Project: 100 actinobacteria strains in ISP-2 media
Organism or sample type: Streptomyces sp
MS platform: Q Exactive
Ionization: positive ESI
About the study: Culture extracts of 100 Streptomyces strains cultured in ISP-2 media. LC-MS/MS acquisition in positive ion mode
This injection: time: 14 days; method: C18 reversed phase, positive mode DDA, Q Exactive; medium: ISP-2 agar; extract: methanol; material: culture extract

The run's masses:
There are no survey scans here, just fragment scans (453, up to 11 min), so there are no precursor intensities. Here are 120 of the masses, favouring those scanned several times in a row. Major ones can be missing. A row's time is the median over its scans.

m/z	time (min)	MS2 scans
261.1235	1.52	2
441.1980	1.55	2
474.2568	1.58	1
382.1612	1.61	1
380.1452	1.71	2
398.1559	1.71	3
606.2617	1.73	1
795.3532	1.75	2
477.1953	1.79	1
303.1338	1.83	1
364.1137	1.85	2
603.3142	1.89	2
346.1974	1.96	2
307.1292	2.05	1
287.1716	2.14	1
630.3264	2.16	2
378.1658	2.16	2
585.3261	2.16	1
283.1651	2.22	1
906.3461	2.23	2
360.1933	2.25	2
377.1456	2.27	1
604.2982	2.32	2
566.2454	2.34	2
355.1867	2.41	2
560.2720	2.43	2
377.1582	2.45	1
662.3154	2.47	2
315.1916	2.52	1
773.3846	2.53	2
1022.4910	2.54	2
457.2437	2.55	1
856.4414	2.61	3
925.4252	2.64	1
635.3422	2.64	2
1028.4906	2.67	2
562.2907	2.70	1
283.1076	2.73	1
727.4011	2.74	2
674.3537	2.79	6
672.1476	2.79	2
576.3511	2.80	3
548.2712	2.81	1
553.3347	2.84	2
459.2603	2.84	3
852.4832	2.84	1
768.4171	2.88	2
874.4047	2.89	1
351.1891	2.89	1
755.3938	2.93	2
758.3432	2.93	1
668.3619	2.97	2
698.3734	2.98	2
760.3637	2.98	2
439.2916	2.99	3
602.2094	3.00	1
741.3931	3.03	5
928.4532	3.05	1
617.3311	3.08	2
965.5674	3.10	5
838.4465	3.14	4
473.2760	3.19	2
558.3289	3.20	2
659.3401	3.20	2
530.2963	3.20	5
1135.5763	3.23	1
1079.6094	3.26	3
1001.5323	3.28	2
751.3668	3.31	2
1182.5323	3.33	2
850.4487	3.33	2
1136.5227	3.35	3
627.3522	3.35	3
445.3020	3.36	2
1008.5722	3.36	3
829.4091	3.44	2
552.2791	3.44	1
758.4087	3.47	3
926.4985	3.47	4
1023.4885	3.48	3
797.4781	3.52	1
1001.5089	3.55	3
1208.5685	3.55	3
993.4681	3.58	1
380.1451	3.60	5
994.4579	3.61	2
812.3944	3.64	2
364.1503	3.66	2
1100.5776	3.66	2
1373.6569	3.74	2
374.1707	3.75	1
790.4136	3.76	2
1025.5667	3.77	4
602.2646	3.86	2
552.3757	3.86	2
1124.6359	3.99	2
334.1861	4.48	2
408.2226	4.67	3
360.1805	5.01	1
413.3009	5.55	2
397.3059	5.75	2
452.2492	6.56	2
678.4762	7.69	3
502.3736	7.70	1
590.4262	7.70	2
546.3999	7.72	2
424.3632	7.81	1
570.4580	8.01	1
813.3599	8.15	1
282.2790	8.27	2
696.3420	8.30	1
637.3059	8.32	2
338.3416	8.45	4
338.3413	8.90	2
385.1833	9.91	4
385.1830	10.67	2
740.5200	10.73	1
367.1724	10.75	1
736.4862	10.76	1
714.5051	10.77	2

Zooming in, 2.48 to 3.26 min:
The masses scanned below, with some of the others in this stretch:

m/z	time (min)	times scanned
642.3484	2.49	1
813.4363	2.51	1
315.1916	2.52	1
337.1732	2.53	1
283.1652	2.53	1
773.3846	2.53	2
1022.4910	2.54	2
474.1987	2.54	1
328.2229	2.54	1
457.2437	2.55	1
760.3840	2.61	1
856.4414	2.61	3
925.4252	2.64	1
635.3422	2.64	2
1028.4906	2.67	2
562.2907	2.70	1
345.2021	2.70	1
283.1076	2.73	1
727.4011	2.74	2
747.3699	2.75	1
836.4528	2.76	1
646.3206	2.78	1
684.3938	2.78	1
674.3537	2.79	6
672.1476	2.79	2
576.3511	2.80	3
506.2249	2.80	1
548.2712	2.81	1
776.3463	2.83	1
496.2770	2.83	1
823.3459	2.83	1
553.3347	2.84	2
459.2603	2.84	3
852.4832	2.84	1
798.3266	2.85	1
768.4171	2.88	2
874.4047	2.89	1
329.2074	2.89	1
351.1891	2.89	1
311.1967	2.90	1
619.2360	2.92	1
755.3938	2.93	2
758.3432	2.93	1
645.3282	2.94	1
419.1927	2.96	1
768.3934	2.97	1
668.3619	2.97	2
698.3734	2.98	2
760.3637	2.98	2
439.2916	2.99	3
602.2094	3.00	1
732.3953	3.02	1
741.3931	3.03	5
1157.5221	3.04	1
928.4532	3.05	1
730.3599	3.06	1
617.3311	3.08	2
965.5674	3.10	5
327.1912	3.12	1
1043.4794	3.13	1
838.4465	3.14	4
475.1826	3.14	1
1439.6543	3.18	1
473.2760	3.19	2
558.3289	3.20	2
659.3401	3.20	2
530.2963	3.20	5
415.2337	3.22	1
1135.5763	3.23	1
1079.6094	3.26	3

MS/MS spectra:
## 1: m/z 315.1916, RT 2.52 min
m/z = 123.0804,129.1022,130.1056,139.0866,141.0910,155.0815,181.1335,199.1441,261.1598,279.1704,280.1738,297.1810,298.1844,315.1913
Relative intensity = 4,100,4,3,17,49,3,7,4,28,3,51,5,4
Likely formula C15H26N2O5 ([M+H]+, ion C15H27N2O5+). Confidence 0.96.
Chance of each structure for C15H26N2O5 [M+H]+: CC(C)C=CC(O)C(O)C(O)C(=O)NC1CCCCNC1=O 11% | not listed 89%
Peak assignments: 123.0804 = C8H11O+ | 141.0910 = C8H13O2+ | 155.0815 = C7H11N2O2+ | 199.1441 = C10H19N2O2+ | 261.1598 = C15H21N2O2+ | 279.1704 = C15H23N2O3+ | 297.1810 = C15H25N2O4+ | 315.1913 = C15H27N2O5+ precursor

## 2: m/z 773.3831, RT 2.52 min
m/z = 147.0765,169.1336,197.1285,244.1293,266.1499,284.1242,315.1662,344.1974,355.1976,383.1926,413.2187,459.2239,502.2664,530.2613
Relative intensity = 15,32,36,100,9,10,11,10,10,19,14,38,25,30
By mass alone: 147.0765 C5H11N2O3+.

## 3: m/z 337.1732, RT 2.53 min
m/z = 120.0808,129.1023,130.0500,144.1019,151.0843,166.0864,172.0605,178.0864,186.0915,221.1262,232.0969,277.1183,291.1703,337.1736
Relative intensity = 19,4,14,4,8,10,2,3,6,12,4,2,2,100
Elutes with scan 1, and the two masses fit one molecule, C15H26N2O5, as [M+H]+ there and [M+Na]+ here. So this ion is probably C15H26N2NaO5+.
Peak assignments: 120.0808 = C8H10N+ | 130.0500 = C5H8NO3+ | 144.1019 = C7H14NO2+ | 151.0843 = C6H12N2NaO+ | 166.0864 = C9H12NO2+ | 172.0605 = C7H10NO4+ | 178.0864 = C10H12NO2+ | 186.0915 = C12H12NO+ | 221.1262 = C10H18N2NaO2+ | 232.0969 = C13H14NO3+ | 337.1736 = C15H26N2NaO5+ precursor

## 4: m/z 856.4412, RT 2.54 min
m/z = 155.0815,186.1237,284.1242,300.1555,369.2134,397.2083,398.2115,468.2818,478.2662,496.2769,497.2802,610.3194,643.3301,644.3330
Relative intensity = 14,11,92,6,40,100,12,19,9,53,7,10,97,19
Likely formula C37H61N9O14 ([M+H]+, ion C37H62N9O14+). Confidence 0.84. Likely class: Carboxylic acids and derivatives.
Chance of each structure for C37H61N9O14 [M+H]+: CCC(C)C(NC(=O)C(CCC(=O)O)NC(=O)CNC(=O)C1CCCN1C(=O)C(NC(=O)C(N)CC(N)=O)C(C)C)C(=O)NC(C(=O)NC(CCC(=O)O)C(=O)O)C(C)C (in silico) 7% | CC(C)CC(NC(=O)C(CCC(=O)O)NC(=O)CNC(=O)C1CCCN1C(=O)C(NC(=O)C(N)CC(N)=O)C(C)C)C(=O)NC(C(=O)NC(CCC(=O)O)C(=O)O)C(C)C (in silico) 4% | not listed 89%
Peak assignments: 155.0815 = C7H11N2O2+ | 186.1237 = C8H16N3O2+

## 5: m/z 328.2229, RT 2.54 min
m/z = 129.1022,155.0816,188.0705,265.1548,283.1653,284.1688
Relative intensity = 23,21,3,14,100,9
Ion formula probably C16H30N3O4+. Confidence 0.73.
Peak assignments: 155.0816 = C7H11N2O2+ | 265.1548 = C14H21N2O3+ | 283.1653 = C14H23N2O4+

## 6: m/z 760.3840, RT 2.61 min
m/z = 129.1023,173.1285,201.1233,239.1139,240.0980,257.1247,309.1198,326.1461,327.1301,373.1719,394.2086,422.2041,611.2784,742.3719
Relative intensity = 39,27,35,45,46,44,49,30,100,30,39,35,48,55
Neutral losses: H2O to 742.3719.

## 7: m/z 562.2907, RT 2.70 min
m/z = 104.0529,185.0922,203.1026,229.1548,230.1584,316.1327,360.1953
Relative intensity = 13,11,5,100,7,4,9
Likely formula C24H43N5O8S ([M+H]+, ion C24H44N5O8S+). Confidence 0.91.
Peak assignments: 104.0529 = C4H10NS+ | 185.0922 = C8H13N2O3+ | 203.1026 = C8H15N2O4+ | 229.1548 = C11H21N2O3+ | 360.1953 = C16H30N3O4S+

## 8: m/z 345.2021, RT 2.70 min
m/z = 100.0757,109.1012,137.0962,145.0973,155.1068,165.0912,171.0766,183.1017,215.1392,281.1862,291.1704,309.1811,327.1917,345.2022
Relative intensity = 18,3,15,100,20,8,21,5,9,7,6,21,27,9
Likely formula C16H28N2O6 ([M+H]+, ion C16H29N2O6+). Confidence 0.88. Likely class: Carboxylic acids and derivatives.
Peak assignments: 100.0757 = C5H10NO+ | 137.0962 = C9H13O+ | 145.0973 = C6H13N2O2+ | 155.1068 = C9H15O2+ | 165.0912 = C10H13O2+ | 171.0766 = C7H11N2O3+ | 183.1017 = C10H15O3+ | 215.1392 = C10H19N2O3+ | 281.1862 = C15H25N2O3+ | 291.1704 = C16H23N2O3+ | 309.1811 = C16H25N2O4+ | 327.1917 = C16H27N2O5+ | 345.2022 = C16H29N2O6+ precursor

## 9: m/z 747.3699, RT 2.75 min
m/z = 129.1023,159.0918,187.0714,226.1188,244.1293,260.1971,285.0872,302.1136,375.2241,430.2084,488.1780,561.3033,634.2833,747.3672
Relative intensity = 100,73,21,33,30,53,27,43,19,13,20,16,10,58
Likely formula C34H50N8O11 ([M+H]+, ion C34H51N8O11+). Confidence 0.94.
Peak assignments: 159.0918 = C10H11N2+ | 187.0714 = C7H11N2O4+ | 226.1188 = C10H16N3O3+ | 260.1971 = C12H26N3O3+ | 488.1780 = C22H26N5O8+ | 634.2833 = C28H40N7O10+ | 747.3672 = C34H51N8O11+ precursor

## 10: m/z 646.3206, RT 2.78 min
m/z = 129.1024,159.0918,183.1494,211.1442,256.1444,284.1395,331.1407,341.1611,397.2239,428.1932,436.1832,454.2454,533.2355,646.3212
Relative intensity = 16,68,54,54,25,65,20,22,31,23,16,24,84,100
Likely formula C30H43N7O9 ([M+H]+, ion C30H44N7O9+). Confidence 0.99. Likely class: Polypeptides.
Peak assignments: 159.0918 = C10H11N2+ | 183.1494 = C10H19N2O+ | 211.1442 = C11H19N2O2+ | 256.1444 = C15H18N3O+ | 284.1395 = C16H18N3O2+ | 331.1407 = C16H19N4O4+ | 436.1832 = C19H26N5O7+ | 533.2355 = C24H33N6O8+ | 646.3212 = C30H44N7O9+ precursor

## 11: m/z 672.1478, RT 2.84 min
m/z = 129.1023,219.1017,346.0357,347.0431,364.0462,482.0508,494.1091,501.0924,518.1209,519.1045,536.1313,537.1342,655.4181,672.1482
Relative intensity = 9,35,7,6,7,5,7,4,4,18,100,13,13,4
Level 4: C19H34N3O21P | [M+H]+.
Peak assignments: 219.1017 = C13H15O3+ | 347.0431 = C15H12N2O6P+ | 482.0508 = C7H21N3O19P+ | 672.1482 = C19H35N3O21P+ precursor

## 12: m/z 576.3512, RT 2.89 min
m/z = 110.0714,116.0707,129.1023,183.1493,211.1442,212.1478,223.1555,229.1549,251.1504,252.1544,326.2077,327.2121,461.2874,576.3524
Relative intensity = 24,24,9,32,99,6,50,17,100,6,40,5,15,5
Likely formula C28H45N7O6 ([M+H]+, ion C28H46N7O6+). Confidence 0.99.
Chance of each structure for C28H45N7O6 [M+H]+: CC(C)CC(NC(=O)C1CCCN1C(=O)C(CC(C)C)NC(=O)C(N)Cc1cnc[nH]1)C(=O)N1CCCC1C(=O)O 13% | CCC(C)C(NC(=O)C1CCCN1C(=O)C(NC(=O)C(N)Cc1cnc[nH]1)C(C)CC)C(=O)N1CCCC1C(=O)O (in silico) 4% | CCC(C)C(NC(=O)C(N)Cc1cnc[nH]1)C(=O)N1CCCC1C(=O)NC(CC(C)C)C(=O)N1CCCC1C(=O)O (in silico) 3% | not listed 80%
Peak assignments: 110.0714 = C5H8N3+ | 116.0707 = C5H10NO2+ | 183.1493 = C10H19N2O+ | 211.1442 = C11H19N2O2+ | 223.1555 = C11H19N4O+ | 229.1549 = C11H21N2O3+ | 251.1504 = C12H19N4O2+ | 576.3524 = C28H46N7O6+ precursor

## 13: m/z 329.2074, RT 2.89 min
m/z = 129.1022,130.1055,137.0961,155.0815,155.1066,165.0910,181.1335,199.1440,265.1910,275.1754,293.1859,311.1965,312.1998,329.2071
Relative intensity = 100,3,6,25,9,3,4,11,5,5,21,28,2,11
Composition C16H29N2O5+; not identified further. Confidence 0.98.
Peak assignments: 137.0961 = C9H13O+ | 155.0815 = C7H11N2O2+ | 155.1066 = C9H15O2+ | 181.1335 = C10H17N2O+ | 199.1440 = C10H19N2O2+ | 265.1910 = C15H25N2O2+ | 275.1754 = C16H23N2O2+ | 293.1859 = C16H25N2O3+ | 311.1965 = C16H27N2O4+ | 329.2071 = C16H29N2O5+ precursor

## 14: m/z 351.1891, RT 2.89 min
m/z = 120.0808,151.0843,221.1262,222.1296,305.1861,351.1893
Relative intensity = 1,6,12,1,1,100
Composition C16H28N2NaO5+; not identified further. Confidence 0.95.
Peak assignments: 120.0808 = C8H10N+ | 151.0843 = C6H12N2NaO+ | 221.1262 = C10H18N2NaO2+ | 351.1893 = C16H28N2NaO5+ precursor

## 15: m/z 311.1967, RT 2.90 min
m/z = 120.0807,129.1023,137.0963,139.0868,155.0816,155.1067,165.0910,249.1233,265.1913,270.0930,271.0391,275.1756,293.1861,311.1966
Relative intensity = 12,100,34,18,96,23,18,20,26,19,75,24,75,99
Composition C16H27N2O4+; not identified further. Confidence 0.90.
Peak assignments: 120.0807 = C8H10N+ | 137.0963 = C9H13O+ | 139.0868 = C7H11N2O+ | 155.0816 = C7H11N2O2+ | 155.1067 = C9H15O2+ | 165.0910 = C10H13O2+ | 249.1233 = C13H17N2O3+ | 265.1913 = C15H25N2O2+ | 275.1756 = C16H23N2O2+ | 293.1861 = C16H25N2O3+ | 311.1966 = C16H27N2O4+ precursor

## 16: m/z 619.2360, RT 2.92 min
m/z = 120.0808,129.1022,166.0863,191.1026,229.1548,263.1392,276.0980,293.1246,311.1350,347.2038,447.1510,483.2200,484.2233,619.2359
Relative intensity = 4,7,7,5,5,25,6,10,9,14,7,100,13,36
Level 3: related to the [M+H]+ ion of Mirubactin, N=C(N)NCCCC(NC(=O)c1cccc(O)c1O)C(=O)NC(CCCN(C=O)OC(=O)c1cccc(O)c1O)C(=O)O, with +CH2 (+14.0157 Da). That gives C27H34N6O11 ([M+H]+). The formula is firmer than the structure.
Peak assignments: 191.1026 = C7H15N2O4+ | 276.0980 = C13H14N3O4+ | 347.2038 = C13H27N6O5+ | 447.1510 = C20H23N4O8+ | 619.2359 = C27H35N6O11+ precursor

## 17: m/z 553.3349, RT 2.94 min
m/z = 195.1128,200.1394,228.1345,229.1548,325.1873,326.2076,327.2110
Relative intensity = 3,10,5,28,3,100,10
Likely formula C26H44N6O7 ([M+H]+, ion C26H45N6O7+). Confidence 0.98.
Peak assignments: 200.1394 = C9H18N3O2+ | 228.1345 = C10H18N3O3+ | 229.1548 = C11H21N2O3+ | 326.2076 = C16H28N3O4+

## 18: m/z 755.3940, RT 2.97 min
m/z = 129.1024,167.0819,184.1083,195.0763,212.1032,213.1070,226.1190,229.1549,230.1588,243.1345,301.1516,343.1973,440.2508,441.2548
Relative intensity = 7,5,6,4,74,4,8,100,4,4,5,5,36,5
Likely formula C33H54N8O12 ([M+H]+, ion C33H55N8O12+). Confidence 0.92.
Peak assignments: 167.0819 = C8H11N2O2+ | 184.1083 = C8H14N3O2+ | 195.0763 = C9H11N2O3+ | 212.1032 = C9H14N3O3+ | 226.1190 = C10H16N3O3+ | 229.1549 = C11H21N2O3+

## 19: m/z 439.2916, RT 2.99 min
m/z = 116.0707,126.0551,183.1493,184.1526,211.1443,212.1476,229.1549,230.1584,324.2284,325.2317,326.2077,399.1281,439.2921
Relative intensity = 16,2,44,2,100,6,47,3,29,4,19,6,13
Likely formula C22H38N4O5 ([M+H]+, ion C22H39N4O5+). Confidence 0.97.
Chance of each structure for C22H38N4O5 [M+H]+: CC(C)CC(N)C(=O)N1CCCC1C(=O)NC(CC(C)C)C(=O)N1CCCC1C(=O)O (in silico) 7% | CCC(C)C(N)C(=O)N1CCCC1C(=O)NC(CC(C)C)C(=O)N1CCCC1C(=O)O (in silico) 4% | CCC(C)C(NC(=O)C1CCCN1C(=O)C(N)CC(C)C)C(=O)N1CCCC1C(=O)O (in silico) 3% | not listed 86%
Peak assignments: 116.0707 = C5H10NO2+ | 183.1493 = C10H19N2O+ | 211.1443 = C11H19N2O2+ | 229.1549 = C11H21N2O3+ | 324.2284 = C17H30N3O3+ | 326.2077 = C16H28N3O4+ | 439.2921 = C22H39N4O5+ precursor

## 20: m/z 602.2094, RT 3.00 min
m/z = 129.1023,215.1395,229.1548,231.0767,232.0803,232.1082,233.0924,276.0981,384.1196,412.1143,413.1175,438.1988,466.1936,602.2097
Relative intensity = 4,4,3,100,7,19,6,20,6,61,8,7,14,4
Composition C27H32N5O11+; not identified further. This ion alone may not settle the call. Confidence 0.95.
Peak assignments: 231.0767 = C12H11N2O3+ | 232.1082 = C12H14N3O2+ | 233.0924 = C12H13N2O3+ | 276.0981 = C13H14N3O4+ | 384.1196 = C19H18N3O6+ | 412.1143 = C20H18N3O7+ | 438.1988 = C19H28N5O7+ | 466.1936 = C20H28N5O8+ | 602.2097 = C27H32N5O11+ precursor

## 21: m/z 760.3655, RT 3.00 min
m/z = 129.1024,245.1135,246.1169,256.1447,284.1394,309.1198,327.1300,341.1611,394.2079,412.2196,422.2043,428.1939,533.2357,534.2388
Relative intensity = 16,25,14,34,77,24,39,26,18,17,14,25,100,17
Likely formula C34H49N9O11 ([M+H]+, ion C34H50N9O11+). Confidence 0.92. Likely class: Polypeptides.
Peak assignments: 256.1447 = C15H18N3O+ | 284.1394 = C16H18N3O2+

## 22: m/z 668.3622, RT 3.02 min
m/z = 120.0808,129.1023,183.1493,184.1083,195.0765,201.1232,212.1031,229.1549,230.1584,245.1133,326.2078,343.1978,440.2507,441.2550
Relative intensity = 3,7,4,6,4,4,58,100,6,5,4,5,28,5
Likely formula C30H49N7O10 ([M+H]+, ion C30H50N7O10+). Confidence 0.97.
Peak assignments: 184.1083 = C8H14N3O2+ | 201.1232 = C9H17N2O3+ | 212.1031 = C9H14N3O3+ | 229.1549 = C11H21N2O3+

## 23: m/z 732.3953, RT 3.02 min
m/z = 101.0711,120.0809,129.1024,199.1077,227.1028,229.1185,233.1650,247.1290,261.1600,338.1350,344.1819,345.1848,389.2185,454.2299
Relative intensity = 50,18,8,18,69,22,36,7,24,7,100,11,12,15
Likely formula C35H53N7O10 ([M+H]+, ion C35H54N7O10+). Confidence 0.92.
Peak assignments: 101.0711 = C4H9N2O+ | 120.0809 = C8H10N+ | 199.1077 = C9H15N2O3+ | 233.1650 = C14H21N2O+ | 261.1600 = C15H21N2O2+ | 454.2299 = C20H32N5O7+

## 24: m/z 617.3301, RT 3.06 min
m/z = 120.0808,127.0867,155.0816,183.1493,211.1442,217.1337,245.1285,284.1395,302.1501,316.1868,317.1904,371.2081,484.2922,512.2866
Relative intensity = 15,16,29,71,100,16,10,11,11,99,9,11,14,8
Likely formula C30H44N6O8 ([M+H]+, ion C30H45N6O8+). Confidence 0.96.
Chance of each structure for C30H44N6O8 [M+H]+: CC(C)CC(NC(=O)C1CCCN1C(=O)C(Cc1ccccc1)NC(=O)C1CCCN1C(=O)CN)C(=O)NC(CO)C(=O)O (in silico) 8% | CCC(C)C(NC(=O)C1CCCN1C(=O)C(Cc1ccccc1)NC(=O)C1CCCN1C(=O)CN)C(=O)NC(CO)C(=O)O (in silico) 8% | not listed 84%
Peak assignments: 120.0808 = C8H10N+ | 127.0867 = C6H11N2O+ | 155.0816 = C7H11N2O2+ | 183.1493 = C10H19N2O+ | 211.1442 = C11H19N2O2+ | 217.1337 = C13H17N2O+ | 245.1285 = C14H17N2O2+ | 284.1395 = C16H18N3O2+ | 302.1501 = C16H20N3O3+ | 316.1868 = C14H26N3O5+ | 512.2866 = C27H38N5O5+

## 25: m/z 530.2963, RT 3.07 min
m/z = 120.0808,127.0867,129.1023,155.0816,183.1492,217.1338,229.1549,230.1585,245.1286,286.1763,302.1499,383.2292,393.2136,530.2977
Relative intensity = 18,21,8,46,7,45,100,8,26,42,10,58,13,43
Likely formula C27H39N5O6 ([M+H]+, ion C27H40N5O6+). Confidence 0.99. Likely class: Polypeptides.
Peak assignments: 120.0808 = C8H10N+ | 127.0867 = C6H11N2O+ | 155.0816 = C7H11N2O2+ | 183.1492 = C10H19N2O+ | 217.1338 = C13H17N2O+ | 229.1549 = C11H21N2O3+ | 245.1286 = C14H17N2O2+ | 286.1763 = C13H24N3O4+ | 302.1499 = C16H20N3O3+ | 383.2292 = C18H31N4O5+ | 393.2136 = C19H29N4O5+ | 530.2977 = C27H40N5O6+ precursor

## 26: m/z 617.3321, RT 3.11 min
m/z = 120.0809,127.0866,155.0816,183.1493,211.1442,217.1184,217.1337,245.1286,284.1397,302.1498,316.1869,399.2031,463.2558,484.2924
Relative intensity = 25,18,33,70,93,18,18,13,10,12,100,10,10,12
Likely formula C30H44N6O8 ([M+H]+, ion C30H45N6O8+). Confidence 0.95.
Chance of each structure for C30H44N6O8 [M+H]+: CC(C)CC(NC(=O)C1CCCN1C(=O)C(Cc1ccccc1)NC(=O)C1CCCN1C(=O)CN)C(=O)NC(CO)C(=O)O (in silico) 8% | CCC(C)C(NC(=O)C1CCCN1C(=O)C(Cc1ccccc1)NC(=O)C1CCCN1C(=O)CN)C(=O)NC(CO)C(=O)O (in silico) 8% | not listed 84%
Peak assignments: 120.0809 = C8H10N+ | 127.0866 = C6H11N2O+ | 155.0816 = C7H11N2O2+ | 183.1493 = C10H19N2O+ | 211.1442 = C11H19N2O2+ | 217.1337 = C13H17N2O+ | 245.1286 = C14H17N2O2+ | 284.1397 = C16H18N3O2+ | 302.1498 = C16H20N3O3+ | 316.1869 = C14H26N3O5+ | 463.2558 = C23H35N4O6+

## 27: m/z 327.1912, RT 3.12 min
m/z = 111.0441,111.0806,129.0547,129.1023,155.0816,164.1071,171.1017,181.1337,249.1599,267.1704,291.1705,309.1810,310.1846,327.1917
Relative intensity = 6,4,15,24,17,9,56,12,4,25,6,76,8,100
Ion formula probably C16H27N2O5+. Confidence 0.84.
Chance of each structure for C16H26N2O5 [M+H]+: CC(C)C=CC(O)C(O)C1OC1C(=O)NC1CCCCNC1=O 15% | not listed 85%
Peak assignments: 111.0441 = C6H7O2+ | 111.0806 = C7H11O+ | 129.0547 = C6H9O3+ | 155.0816 = C7H11N2O2+ | 164.1071 = C10H14NO+ | 171.1017 = C9H15O3+ | 181.1337 = C10H17N2O+ | 249.1599 = C14H21N2O2+ | 267.1704 = C14H23N2O3+ | 291.1705 = C16H23N2O3+ | 309.1810 = C16H25N2O4+ | 327.1917 = C16H27N2O5+ precursor

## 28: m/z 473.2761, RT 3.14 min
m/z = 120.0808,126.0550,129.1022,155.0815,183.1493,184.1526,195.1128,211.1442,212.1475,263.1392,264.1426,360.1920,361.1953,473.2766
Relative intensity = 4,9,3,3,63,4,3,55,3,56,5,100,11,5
Likely formula C25H36N4O5 ([M+H]+, ion C25H37N4O5+). Confidence 0.98. Likely class: Polypeptides.
Chance of each structure for C25H36N4O5 [M+H]+: CCC(C)C(N)C(=O)N1CCCC1C(=O)N1CCCC1C(=O)NC(Cc1ccccc1)C(=O)O (in silico) 6% | CC(C)CC(N)C(=O)N1CCCC1C(=O)N1CCCC1C(=O)NC(Cc1ccccc1)C(=O)O (in silico) 5% | not listed 89%
Peak assignments: 126.0550 = C6H8NO2+ | 183.1493 = C10H19N2O+ | 211.1442 = C11H19N2O2+ | 263.1392 = C14H19N2O3+ | 360.1920 = C19H26N3O4+ | 473.2766 = C25H37N4O5+ precursor

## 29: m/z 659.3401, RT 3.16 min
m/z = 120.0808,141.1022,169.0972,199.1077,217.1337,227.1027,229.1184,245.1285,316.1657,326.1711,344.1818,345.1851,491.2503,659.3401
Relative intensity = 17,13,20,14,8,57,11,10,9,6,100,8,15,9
Likely formula C32H46N6O9 ([M+H]+, ion C32H47N6O9+). Confidence 1.00.
Chance of each structure for C32H46N6O9 [M+H]+: CC(N)C(=O)N1CCCC1C(=O)NC(Cc1ccccc1)C(=O)N1CCCC1C(=O)NC(CCC(=O)O)C(=O)NC(C(=O)O)C(C)C (in silico) 23% | not listed 77%
Peak assignments: 120.0808 = C8H10N+ | 141.1022 = C7H13N2O+ | 169.0972 = C8H13N2O2+ | 199.1077 = C9H15N2O3+ | 217.1337 = C13H17N2O+ | 227.1027 = C10H15N2O4+ | 245.1285 = C14H17N2O2+ | 316.1657 = C17H22N3O3+ | 326.1711 = C15H24N3O5+ | 344.1818 = C15H26N3O6+ | 491.2503 = C24H35N4O7+ | 659.3401 = C32H47N6O9+ precursor

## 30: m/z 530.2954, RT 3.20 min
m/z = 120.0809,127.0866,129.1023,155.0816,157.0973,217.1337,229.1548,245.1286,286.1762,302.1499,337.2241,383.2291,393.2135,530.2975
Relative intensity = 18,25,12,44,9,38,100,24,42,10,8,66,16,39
Likely formula C27H39N5O6 ([M+H]+, ion C27H40N5O6+). Confidence 0.99. Likely class: Polypeptides.
Peak assignments: 120.0809 = C8H10N+ | 127.0866 = C6H11N2O+ | 155.0816 = C7H11N2O2+ | 157.0973 = C7H13N2O2+ | 217.1337 = C13H17N2O+ | 229.1548 = C11H21N2O3+ | 245.1286 = C14H17N2O2+ | 286.1762 = C13H24N3O4+ | 302.1499 = C16H20N3O3+ | 337.2241 = C17H29N4O3+ | 383.2291 = C18H31N4O5+ | 393.2135 = C19H29N4O5+ | 530.2975 = C27H40N5O6+ precursor

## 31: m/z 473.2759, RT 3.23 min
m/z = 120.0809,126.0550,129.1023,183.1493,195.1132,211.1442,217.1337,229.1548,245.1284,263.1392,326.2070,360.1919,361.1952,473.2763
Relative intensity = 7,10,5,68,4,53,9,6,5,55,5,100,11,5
Likely formula C25H36N4O5 ([M+H]+, ion C25H37N4O5+). Confidence 0.97.
Chance of each structure for C25H36N4O5 [M+H]+: CCC(C)C(N)C(=O)N1CCCC1C(=O)N1CCCC1C(=O)NC(Cc1ccccc1)C(=O)O (in silico) 6% | CC(C)CC(N)C(=O)N1CCCC1C(=O)N1CCCC1C(=O)NC(Cc1ccccc1)C(=O)O (in silico) 5% | not listed 89%
Peak assignments: 120.0809 = C8H10N+ | 126.0550 = C6H8NO2+ | 183.1493 = C10H19N2O+ | 195.1132 = C10H15N2O2+ | 211.1442 = C11H19N2O2+ | 217.1337 = C13H17N2O+ | 229.1548 = C11H21N2O3+ | 245.1284 = C14H17N2O2+ | 263.1392 = C14H19N2O3+ | 326.2070 = C16H28N3O4+ | 360.1919 = C19H26N3O4+ | 473.2763 = C25H37N4O5+ precursor

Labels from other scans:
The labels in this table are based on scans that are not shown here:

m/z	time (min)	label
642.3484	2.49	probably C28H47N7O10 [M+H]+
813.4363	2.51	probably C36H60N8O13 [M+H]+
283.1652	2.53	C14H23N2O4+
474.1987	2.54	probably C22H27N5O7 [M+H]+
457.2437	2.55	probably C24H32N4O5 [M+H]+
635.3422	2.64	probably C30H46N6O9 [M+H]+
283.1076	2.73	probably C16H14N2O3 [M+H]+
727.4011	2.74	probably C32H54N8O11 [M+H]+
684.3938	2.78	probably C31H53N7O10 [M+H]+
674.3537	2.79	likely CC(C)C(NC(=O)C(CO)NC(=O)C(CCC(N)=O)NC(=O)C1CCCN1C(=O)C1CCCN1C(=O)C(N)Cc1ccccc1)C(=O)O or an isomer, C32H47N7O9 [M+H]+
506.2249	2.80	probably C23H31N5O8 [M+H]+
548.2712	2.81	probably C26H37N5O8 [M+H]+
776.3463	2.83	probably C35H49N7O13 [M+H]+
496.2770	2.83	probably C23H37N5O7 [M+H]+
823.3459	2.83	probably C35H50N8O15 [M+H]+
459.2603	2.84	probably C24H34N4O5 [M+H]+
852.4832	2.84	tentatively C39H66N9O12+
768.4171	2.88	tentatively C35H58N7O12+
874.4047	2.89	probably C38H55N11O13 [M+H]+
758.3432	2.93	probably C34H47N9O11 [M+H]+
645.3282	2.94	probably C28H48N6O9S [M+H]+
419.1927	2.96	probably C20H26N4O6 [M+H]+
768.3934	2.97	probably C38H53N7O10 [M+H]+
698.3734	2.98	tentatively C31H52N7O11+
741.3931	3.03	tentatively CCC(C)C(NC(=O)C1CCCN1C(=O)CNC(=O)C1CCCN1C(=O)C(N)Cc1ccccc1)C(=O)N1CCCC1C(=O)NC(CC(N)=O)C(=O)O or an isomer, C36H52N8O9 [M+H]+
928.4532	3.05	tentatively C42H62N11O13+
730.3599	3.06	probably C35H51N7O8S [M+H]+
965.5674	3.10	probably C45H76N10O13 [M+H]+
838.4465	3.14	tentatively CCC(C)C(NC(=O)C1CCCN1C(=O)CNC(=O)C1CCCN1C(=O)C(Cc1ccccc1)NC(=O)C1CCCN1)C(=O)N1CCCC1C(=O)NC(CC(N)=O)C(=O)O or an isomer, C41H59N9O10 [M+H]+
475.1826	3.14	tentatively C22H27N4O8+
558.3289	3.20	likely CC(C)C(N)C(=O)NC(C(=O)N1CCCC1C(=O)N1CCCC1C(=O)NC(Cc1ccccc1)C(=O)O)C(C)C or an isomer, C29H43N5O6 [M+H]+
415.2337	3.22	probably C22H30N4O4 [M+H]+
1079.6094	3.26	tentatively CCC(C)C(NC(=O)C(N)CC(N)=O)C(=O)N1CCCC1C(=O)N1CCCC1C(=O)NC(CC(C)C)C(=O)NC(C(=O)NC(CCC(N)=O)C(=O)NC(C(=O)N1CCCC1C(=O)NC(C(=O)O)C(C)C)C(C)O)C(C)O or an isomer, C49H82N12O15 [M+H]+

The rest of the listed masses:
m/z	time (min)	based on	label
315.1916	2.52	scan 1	probably C15H26N2O5 [M+H]+
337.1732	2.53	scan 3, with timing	probably [M+Na]+ of the molecule that gives 315.1916 (C15H26N2O5)
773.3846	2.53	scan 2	unlabelled
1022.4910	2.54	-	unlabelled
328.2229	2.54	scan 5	tentatively C16H30N3O4+
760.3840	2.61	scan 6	unlabelled
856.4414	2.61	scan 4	probably C37H61N9O14 [M+H]+
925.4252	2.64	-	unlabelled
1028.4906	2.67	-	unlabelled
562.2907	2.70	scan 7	probably C24H43N5O8S [M+H]+
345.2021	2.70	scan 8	probably C16H28N2O6 [M+H]+
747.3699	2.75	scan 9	probably C34H50N8O11 [M+H]+
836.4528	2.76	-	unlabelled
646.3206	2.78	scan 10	probably C30H43N7O9 [M+H]+
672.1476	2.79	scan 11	probably C19H34N3O21P [M+H]+
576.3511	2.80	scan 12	probably C28H45N7O6 [M+H]+
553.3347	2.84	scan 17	probably C26H44N6O7 [M+H]+
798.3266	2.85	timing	probably [M+Na]+ of the molecule that gives 776.3463 (C35H49N7O13)
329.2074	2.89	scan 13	C16H29N2O5+
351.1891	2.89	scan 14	C16H28N2NaO5+
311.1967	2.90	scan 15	C16H27N2O4+
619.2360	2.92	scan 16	probably C27H34N6O11 [M+H]+
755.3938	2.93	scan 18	probably C33H54N8O12 [M+H]+
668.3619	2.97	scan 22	probably C30H49N7O10 [M+H]+
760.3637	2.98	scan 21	probably C34H49N9O11 [M+H]+
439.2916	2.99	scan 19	probably C22H38N4O5 [M+H]+
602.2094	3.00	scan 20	probably C27H32N5O11+
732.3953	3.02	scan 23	probably C35H53N7O10 [M+H]+
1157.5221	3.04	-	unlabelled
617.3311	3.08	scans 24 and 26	probably C30H44N6O8 [M+H]+
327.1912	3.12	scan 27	tentatively C16H27N2O5+
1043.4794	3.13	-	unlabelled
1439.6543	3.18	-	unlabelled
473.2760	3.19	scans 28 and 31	probably C25H36N4O5 [M+H]+
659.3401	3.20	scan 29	probably C32H46N6O9 [M+H]+
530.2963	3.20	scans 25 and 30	probably C27H39N5O6 [M+H]+
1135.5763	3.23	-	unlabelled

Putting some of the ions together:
- At 2.52 min, 2 masses probably come from one molecule, C15H26N2O5: 315.1916 [M+H]+ and 337.1732 [M+Na]+.
- At 2.83 min, 2 masses probably come from one molecule, C35H49N7O13: 776.3463 [M+H]+ and 798.3266 [M+Na]+.